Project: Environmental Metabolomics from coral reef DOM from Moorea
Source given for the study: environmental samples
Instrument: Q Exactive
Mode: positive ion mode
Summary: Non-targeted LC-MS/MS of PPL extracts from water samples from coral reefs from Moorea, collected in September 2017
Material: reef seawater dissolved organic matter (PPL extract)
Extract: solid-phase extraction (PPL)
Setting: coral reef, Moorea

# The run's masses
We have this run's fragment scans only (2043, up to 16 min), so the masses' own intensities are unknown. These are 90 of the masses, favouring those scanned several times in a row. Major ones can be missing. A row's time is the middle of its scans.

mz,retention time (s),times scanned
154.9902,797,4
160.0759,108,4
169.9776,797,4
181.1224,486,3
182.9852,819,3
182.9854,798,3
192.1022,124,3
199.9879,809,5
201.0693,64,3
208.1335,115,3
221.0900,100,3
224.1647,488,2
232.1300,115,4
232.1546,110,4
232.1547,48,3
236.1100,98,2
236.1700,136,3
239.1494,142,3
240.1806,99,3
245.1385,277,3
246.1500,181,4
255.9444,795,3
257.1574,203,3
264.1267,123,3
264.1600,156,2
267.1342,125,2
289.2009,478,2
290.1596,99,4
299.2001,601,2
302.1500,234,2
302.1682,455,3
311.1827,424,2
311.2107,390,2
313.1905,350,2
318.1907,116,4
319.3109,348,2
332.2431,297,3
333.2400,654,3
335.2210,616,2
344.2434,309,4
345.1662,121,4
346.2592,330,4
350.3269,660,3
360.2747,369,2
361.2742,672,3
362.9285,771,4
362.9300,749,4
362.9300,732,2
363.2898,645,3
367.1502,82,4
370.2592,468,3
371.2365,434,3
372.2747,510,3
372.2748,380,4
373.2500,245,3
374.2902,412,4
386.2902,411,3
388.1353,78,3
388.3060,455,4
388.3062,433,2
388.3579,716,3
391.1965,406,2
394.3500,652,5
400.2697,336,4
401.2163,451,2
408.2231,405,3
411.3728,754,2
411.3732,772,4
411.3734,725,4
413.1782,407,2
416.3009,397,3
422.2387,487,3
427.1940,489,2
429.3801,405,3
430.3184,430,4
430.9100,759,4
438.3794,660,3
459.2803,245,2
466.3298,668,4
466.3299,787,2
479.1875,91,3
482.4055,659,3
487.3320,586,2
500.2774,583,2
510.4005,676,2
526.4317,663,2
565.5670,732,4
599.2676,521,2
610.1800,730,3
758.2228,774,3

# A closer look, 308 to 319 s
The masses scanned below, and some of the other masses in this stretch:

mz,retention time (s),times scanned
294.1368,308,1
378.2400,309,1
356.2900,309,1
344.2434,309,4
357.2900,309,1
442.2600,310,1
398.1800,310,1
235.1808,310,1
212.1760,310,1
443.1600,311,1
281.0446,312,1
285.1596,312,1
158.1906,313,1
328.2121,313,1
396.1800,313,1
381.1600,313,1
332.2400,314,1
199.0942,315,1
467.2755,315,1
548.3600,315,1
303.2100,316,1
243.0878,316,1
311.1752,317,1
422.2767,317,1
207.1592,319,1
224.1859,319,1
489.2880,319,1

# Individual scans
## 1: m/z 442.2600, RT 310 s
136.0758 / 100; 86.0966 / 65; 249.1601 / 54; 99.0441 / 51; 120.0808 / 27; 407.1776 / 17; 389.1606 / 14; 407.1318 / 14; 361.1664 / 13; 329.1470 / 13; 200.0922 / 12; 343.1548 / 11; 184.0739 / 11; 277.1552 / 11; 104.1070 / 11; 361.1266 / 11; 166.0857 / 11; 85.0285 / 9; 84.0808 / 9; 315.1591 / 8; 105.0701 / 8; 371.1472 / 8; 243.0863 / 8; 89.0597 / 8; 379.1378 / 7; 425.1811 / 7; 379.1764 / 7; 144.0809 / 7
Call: Small ions: 144.0809 C10H10N+, 136.0758 C8H10NO+, 120.0808 C8H10N+, 105.0701 C8H9+, 104.1070 C5H14NO+, 99.0441 C5H7O2+, 89.0597 C4H9O2+, 86.0966 C5H12N+, 85.0285 C4H5O2+, 84.0808 C5H10N+.

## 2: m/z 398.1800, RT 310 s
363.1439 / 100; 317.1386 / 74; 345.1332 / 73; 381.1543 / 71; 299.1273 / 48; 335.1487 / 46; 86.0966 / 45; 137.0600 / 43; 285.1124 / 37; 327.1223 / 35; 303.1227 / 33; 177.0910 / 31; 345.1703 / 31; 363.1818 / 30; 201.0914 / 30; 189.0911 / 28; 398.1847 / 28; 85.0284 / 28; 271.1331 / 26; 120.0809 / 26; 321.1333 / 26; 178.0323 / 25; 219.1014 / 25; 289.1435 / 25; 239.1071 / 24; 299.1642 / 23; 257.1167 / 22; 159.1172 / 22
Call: Composition C19H28NO8+; not identified further.
Fragment ions:
398.1847: C19H28NO8+ (precursor)
381.1543: C19H25O8+ (NH3 lost)
363.1439: C19H23O7+ (H2O + NH3 lost)
345.1332: C19H21O6+ (2 H2O + NH3 lost)
335.1487: C18H23O6+ (CH5NO2 lost)
327.1223: C19H19O5+
321.1333: C17H21O6+ (C2H7NO2 lost)
317.1386: C18H21O5+
303.1227: C17H19O5+
299.1273: C18H19O4+
289.1435: C17H21O4+
285.1124: C17H17O4+
271.1331: C17H19O3+
257.1167: C16H17O3+
239.1071: C16H15O2+
219.1014: C13H15O3+
201.0914: C13H13O2+
189.0911: C12H13O2+
177.0910: C11H13O2+
159.1172: C12H15+
137.0600: C8H9O2+
85.0284: C4H5O2+

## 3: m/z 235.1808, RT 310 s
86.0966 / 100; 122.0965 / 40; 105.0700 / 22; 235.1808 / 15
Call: Ion C14H23N2O+, likely [M+H]+ of C14H22N2O; structure open. Likely class: Carboxylic acids and derivatives.
Fragment ions:
235.1808: C14H23N2O+ (precursor)
122.0965: C8H12N+
105.0700: C8H9+
86.0966: C5H12N+

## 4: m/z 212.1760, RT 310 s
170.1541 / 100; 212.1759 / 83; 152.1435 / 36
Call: Ion C11H22N3O+, likely [M+H]+ of C11H21N3O; structure open.
Fragment ions:
212.1759: C11H22N3O+ (precursor)
170.1541: C10H20NO+ (CH2N2 lost)
152.1435: C10H18N+ (CH4N2O lost)

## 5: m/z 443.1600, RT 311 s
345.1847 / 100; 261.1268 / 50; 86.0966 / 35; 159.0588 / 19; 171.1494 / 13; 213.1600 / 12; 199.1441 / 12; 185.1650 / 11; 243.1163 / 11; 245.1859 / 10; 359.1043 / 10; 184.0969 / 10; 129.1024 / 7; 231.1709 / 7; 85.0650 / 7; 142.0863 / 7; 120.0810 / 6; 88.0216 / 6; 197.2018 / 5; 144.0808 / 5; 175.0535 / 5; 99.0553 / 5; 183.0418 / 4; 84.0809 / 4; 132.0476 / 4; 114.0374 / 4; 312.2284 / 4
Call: Ion C16H32N2O8PS+, likely [M+H]+ of C16H31N2O8PS; structure open. Likely class: Carboxylic acids and derivatives.
Fragment ions:
359.1043: C11H24N2O7PS+ (C5H8O lost)
345.1847: C16H29N2O4S+ (H3PO4 lost)
261.1268: C11H21N2O3S+
245.1859: C12H25N2O3+
243.1163: C11H19N2O2S+
231.1709: C11H23N2O3+
213.1600: C11H21N2O2+
199.1441: C10H19N2O2+
197.2018: C12H25N2+
185.1650: C10H21N2O+
184.0969: C9H14NO3+
183.0418: C5H12O5P+
171.1494: C9H19N2O+
159.0588: C6H11N2OS+
144.0808: C10H10N+
142.0863: C7H12NO2+
132.0476: C5H10NOS+
129.1024: C6H13N2O+
120.0810: C8H10N+
99.0553: C4H7N2O+
88.0216: C3H6NS+
86.0966: C5H12N+
85.0650: C5H9O+
84.0809: C5H10N+

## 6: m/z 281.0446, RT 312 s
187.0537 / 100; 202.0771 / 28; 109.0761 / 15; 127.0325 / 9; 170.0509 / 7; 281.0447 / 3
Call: Small ions: 109.0761 C6H9N2+. Candidate ion formulas, none certain: C8H13N2O7S+ 0.11.

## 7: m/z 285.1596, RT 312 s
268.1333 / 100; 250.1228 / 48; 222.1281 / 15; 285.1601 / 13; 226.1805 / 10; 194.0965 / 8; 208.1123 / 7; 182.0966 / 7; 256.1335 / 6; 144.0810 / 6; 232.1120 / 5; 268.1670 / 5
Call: Ion C17H21N2O2+, likely [M+H]+ of C17H20N2O2; structure open.
Fragment ions:
285.1601: C17H21N2O2+ (precursor)
268.1333: C17H18NO2+ (NH3 lost)
256.1335: C16H18NO2+ (CH3N lost)
250.1228: C17H16NO+ (H2O + NH3 lost)
232.1120: C17H14N+ (2 H2O + NH3 lost)
222.1281: C16H16N+ (CH5NO2 lost)
208.1123: C15H14N+ (C2H7NO2 lost)
194.0965: C14H12N+ (C3H9NO2 lost)
182.0966: C13H12N+
144.0810: C10H10N+

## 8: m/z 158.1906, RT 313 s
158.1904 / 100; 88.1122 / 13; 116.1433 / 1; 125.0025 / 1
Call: Composition C10H24N+; not identified further. Likely class: Organonitrogen compounds.
Fragment ions:
158.1904: C10H24N+ (precursor)
116.1433: C7H18N+ (C3H6 lost)
88.1122: C5H14N+ (C5H10 lost)

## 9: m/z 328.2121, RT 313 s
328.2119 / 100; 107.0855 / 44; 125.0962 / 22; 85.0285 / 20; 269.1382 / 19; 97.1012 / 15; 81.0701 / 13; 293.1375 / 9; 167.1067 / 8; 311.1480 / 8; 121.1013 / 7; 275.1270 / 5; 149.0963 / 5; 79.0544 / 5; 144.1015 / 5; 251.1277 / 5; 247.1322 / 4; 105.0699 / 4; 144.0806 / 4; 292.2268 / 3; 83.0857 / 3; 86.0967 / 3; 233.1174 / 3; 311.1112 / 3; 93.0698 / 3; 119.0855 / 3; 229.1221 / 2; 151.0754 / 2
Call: Fragments are those of a acylcarnitine. Mass fits CAR 10:2;O, C17H29NO5, as [M+H]+.
Fragment ions:
328.2119: C17H30NO5+ (precursor)
269.1382: C14H21O5+ (C3H9N lost)
251.1277: C14H19O4+
247.1322: C15H19O3+
233.1174: C14H17O3+
229.1221: C15H17O2+
167.1067: C10H15O2+
151.0754: C9H11O2+
149.0963: C10H13O+
144.1015: C7H14NO2+
144.0806: C10H10N+
125.0962: C8H13O+
121.1013: C9H13+
119.0855: C9H11+
107.0855: C8H11+
105.0699: C8H9+
97.1012: C7H13+
93.0698: C7H9+
86.0967: C5H12N+
85.0285: C4H5O2+
83.0857: C6H11+
81.0701: C6H9+
79.0544: C6H7+

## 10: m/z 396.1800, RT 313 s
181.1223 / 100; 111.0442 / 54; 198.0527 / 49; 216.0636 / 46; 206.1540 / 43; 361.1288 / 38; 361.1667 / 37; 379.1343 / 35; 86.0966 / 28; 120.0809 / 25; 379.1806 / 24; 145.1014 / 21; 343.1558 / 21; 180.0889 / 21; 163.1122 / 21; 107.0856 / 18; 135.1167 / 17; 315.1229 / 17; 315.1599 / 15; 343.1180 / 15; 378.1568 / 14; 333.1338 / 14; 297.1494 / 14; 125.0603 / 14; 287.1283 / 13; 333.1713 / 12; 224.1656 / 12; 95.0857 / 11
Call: Small ions: 163.1122 C11H15O+, 145.1014 C11H13+, 135.1167 C10H15+, 125.0603 C7H9O2+, 120.0809 C8H10N+, 111.0442 C6H7O2+, 107.0856 C8H11+, 95.0857 C7H11+, 86.0966 C5H12N+. Candidate ion formulas, none certain: C15H30N3O7S+ 0.24.

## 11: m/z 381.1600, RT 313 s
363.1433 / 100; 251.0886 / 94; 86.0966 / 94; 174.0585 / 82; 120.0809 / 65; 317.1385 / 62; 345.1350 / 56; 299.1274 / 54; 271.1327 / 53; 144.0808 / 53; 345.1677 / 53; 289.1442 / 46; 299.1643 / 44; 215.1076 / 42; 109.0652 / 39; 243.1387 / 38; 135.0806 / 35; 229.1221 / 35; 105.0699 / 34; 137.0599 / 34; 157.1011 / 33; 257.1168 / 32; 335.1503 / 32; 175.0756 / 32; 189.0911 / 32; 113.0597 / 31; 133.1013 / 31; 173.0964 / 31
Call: Probably not a sample metabolite as such: calcium adduct ion, CaC13H31N3O5S+. A better scan would help confirm this.

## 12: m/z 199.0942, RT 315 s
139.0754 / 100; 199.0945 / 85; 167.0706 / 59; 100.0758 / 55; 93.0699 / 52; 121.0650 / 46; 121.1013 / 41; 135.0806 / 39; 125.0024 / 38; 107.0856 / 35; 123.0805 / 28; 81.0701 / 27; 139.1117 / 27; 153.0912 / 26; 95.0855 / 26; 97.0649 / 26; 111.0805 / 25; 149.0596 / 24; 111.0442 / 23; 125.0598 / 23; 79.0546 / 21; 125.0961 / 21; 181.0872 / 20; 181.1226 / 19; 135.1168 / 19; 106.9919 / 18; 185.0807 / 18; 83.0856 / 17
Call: Small ions: 125.0598 C7H9O2+, 83.0856 C6H11+.

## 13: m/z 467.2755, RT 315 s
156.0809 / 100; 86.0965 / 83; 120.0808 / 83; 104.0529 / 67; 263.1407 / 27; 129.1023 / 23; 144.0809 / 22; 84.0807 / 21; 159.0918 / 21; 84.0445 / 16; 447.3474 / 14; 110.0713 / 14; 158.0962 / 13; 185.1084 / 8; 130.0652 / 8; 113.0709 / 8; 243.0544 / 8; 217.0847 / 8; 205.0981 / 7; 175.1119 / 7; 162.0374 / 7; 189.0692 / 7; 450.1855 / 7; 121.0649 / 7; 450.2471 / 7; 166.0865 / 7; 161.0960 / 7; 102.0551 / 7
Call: Small ions: 159.0918 C10H11N2+, 158.0962 C11H12N+, 156.0809 C11H10N+, 144.0809 C10H10N+, 130.0652 C9H8N+, 129.1023 C6H13N2O+, 121.0649 C8H9O+, 120.0808 C8H10N+, 113.0709 C5H9N2O+, 110.0713 C5H8N3+, 102.0551 C4H8NO2+, 86.0965 C5H12N+, 84.0807 C5H10N+, 84.0445 C4H6NO+.

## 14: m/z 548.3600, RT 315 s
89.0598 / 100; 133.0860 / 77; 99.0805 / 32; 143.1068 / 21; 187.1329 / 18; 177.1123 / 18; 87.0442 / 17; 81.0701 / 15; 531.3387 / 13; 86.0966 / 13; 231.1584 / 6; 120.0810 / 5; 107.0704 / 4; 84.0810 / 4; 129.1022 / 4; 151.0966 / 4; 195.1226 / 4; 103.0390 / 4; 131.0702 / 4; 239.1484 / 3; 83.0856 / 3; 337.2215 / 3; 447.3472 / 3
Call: Small ions: 143.1068 C8H15O2+, 133.0860 C6H13O3+, 120.0810 C8H10N+, 99.0805 C6H11O+, 89.0598 C4H9O2+, 87.0442 C4H7O2+, 86.0966 C5H12N+, 81.0701 C6H9+. Candidate ion formulas, none certain: C31H50NO7+ 0.49.

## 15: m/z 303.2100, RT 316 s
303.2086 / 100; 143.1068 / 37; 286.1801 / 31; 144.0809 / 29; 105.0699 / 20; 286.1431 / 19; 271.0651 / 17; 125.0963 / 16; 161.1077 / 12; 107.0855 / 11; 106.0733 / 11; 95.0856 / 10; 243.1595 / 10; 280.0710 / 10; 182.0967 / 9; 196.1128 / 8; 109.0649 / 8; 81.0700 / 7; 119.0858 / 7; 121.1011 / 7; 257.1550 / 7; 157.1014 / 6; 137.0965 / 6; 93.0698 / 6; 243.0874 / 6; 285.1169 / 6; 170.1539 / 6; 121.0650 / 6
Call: Small ions: 157.1014 C12H13+, 143.1068 C8H15O2+, 125.0963 C8H13O+, 121.1011 C9H13+, 119.0858 C9H11+, 107.0855 C8H11+, 105.0699 C8H9+, 95.0856 C7H11+, 93.0698 C7H9+, 81.0700 C6H9+.

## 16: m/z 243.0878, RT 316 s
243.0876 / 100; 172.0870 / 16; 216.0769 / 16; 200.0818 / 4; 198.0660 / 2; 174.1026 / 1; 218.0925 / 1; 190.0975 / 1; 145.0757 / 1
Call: Level 2: lumichrome | C12H10N4O2 | [M+H]+ | Cc1cc2nc3nc(O)nc(O)c3nc2cc1C. Class: Organoheterocyclic compounds > Pteridines and derivatives.
Fragment ions:
243.0876: C12H11N4O2+ (precursor)
216.0769: C11H10N3O2+ (HCN lost)
200.0818: C11H10N3O+ (HNCO lost)
198.0660: C11H8N3O+ (CH3NO lost)
172.0870: C10H10N3+ (C2HNO2 lost)

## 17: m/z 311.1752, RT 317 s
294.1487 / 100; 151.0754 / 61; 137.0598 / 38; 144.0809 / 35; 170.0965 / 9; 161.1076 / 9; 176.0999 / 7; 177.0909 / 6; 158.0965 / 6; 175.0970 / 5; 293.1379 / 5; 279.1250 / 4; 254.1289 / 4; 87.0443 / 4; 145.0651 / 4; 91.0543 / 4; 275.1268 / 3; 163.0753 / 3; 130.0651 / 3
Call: Composition C19H23N2O2+; not identified further.
Fragment ions:
294.1487: C19H20NO2+ (NH3 lost)
177.0909: C11H13O2+
170.0965: C12H12N+
161.1076: C10H13N2+
158.0965: C11H12N+
151.0754: C9H11O2+
144.0809: C10H10N+
137.0598: C8H9O2+

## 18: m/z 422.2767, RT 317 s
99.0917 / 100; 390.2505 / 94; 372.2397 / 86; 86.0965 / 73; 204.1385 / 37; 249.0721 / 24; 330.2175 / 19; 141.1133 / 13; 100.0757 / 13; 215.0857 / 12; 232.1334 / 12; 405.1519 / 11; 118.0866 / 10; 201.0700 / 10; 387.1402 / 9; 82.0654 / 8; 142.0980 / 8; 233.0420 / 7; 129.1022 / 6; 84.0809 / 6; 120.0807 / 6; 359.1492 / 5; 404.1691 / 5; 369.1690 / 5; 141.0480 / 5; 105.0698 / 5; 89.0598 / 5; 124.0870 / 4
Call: Best ion formula, uncertain: C21H36N5O4+. Likely class: Carboxylic acids and derivatives.
Fragment ions:
390.2505: C20H32N5O3+ (CH4O lost)
372.2397: C20H30N5O2+
330.2175: C19H28N3O2+ (C2H8N2O2 lost)
232.1334: C14H18NO2+
215.0857: C17H11+
204.1385: C13H18NO+
201.0700: C16H9+
142.0980: C6H12N3O+
141.1133: C6H13N4+
129.1022: C6H13N2O+
124.0870: C6H10N3+
120.0807: C8H10N+
118.0866: C5H12NO2+
105.0698: C8H9+
100.0757: C5H10NO+
99.0917: C5H11N2+
86.0965: C5H12N+
84.0809: C5H10N+
82.0654: C5H8N+

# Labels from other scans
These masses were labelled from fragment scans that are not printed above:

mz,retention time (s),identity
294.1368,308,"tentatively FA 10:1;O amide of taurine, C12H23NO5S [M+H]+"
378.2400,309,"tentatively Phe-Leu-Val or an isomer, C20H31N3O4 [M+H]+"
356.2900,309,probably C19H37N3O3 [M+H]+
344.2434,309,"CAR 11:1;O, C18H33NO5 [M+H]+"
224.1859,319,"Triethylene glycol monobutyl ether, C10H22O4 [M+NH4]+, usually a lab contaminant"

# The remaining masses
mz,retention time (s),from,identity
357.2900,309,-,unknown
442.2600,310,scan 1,unknown
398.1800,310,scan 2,C19H28NO8+
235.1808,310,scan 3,probably C14H22N2O [M+H]+
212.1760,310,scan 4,probably C11H21N3O [M+H]+
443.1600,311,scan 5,probably C16H31N2O8PS [M+H]+
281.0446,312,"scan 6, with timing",probably [M+K]+ of the molecule that gives 243.0878 (putatively lumichrome)
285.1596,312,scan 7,probably C17H20N2O2 [M+H]+
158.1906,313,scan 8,C10H24N+
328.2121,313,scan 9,"CAR 10:2;O, C17H29NO5 [M+H]+"
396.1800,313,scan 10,unknown
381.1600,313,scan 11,probably a calcium adduct ion
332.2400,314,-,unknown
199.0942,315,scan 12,unknown
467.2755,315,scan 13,unknown
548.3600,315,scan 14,unknown
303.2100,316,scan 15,unknown
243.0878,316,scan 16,"putatively lumichrome, C12H10N4O2 [M+H]+"
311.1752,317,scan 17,C19H23N2O2+
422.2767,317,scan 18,tentatively C21H36N5O4+
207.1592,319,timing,"probably [M+H]+ of the molecule that gives 224.1859 (Triethylene glycol monobutyl ether), usually a lab contaminant"
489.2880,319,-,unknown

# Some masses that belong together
- At 316 s, 2 masses probably come from one molecule, putatively lumichrome (C12H10N4O2): 243.0878 [M+H]+ and 281.0446 [M+K]+.
- At 319 s, 2 masses probably come from one molecule, Triethylene glycol monobutyl ether (C10H22O4), usually a lab contaminant: 224.1859 [M+NH4]+ and 207.1592 [M+H]+.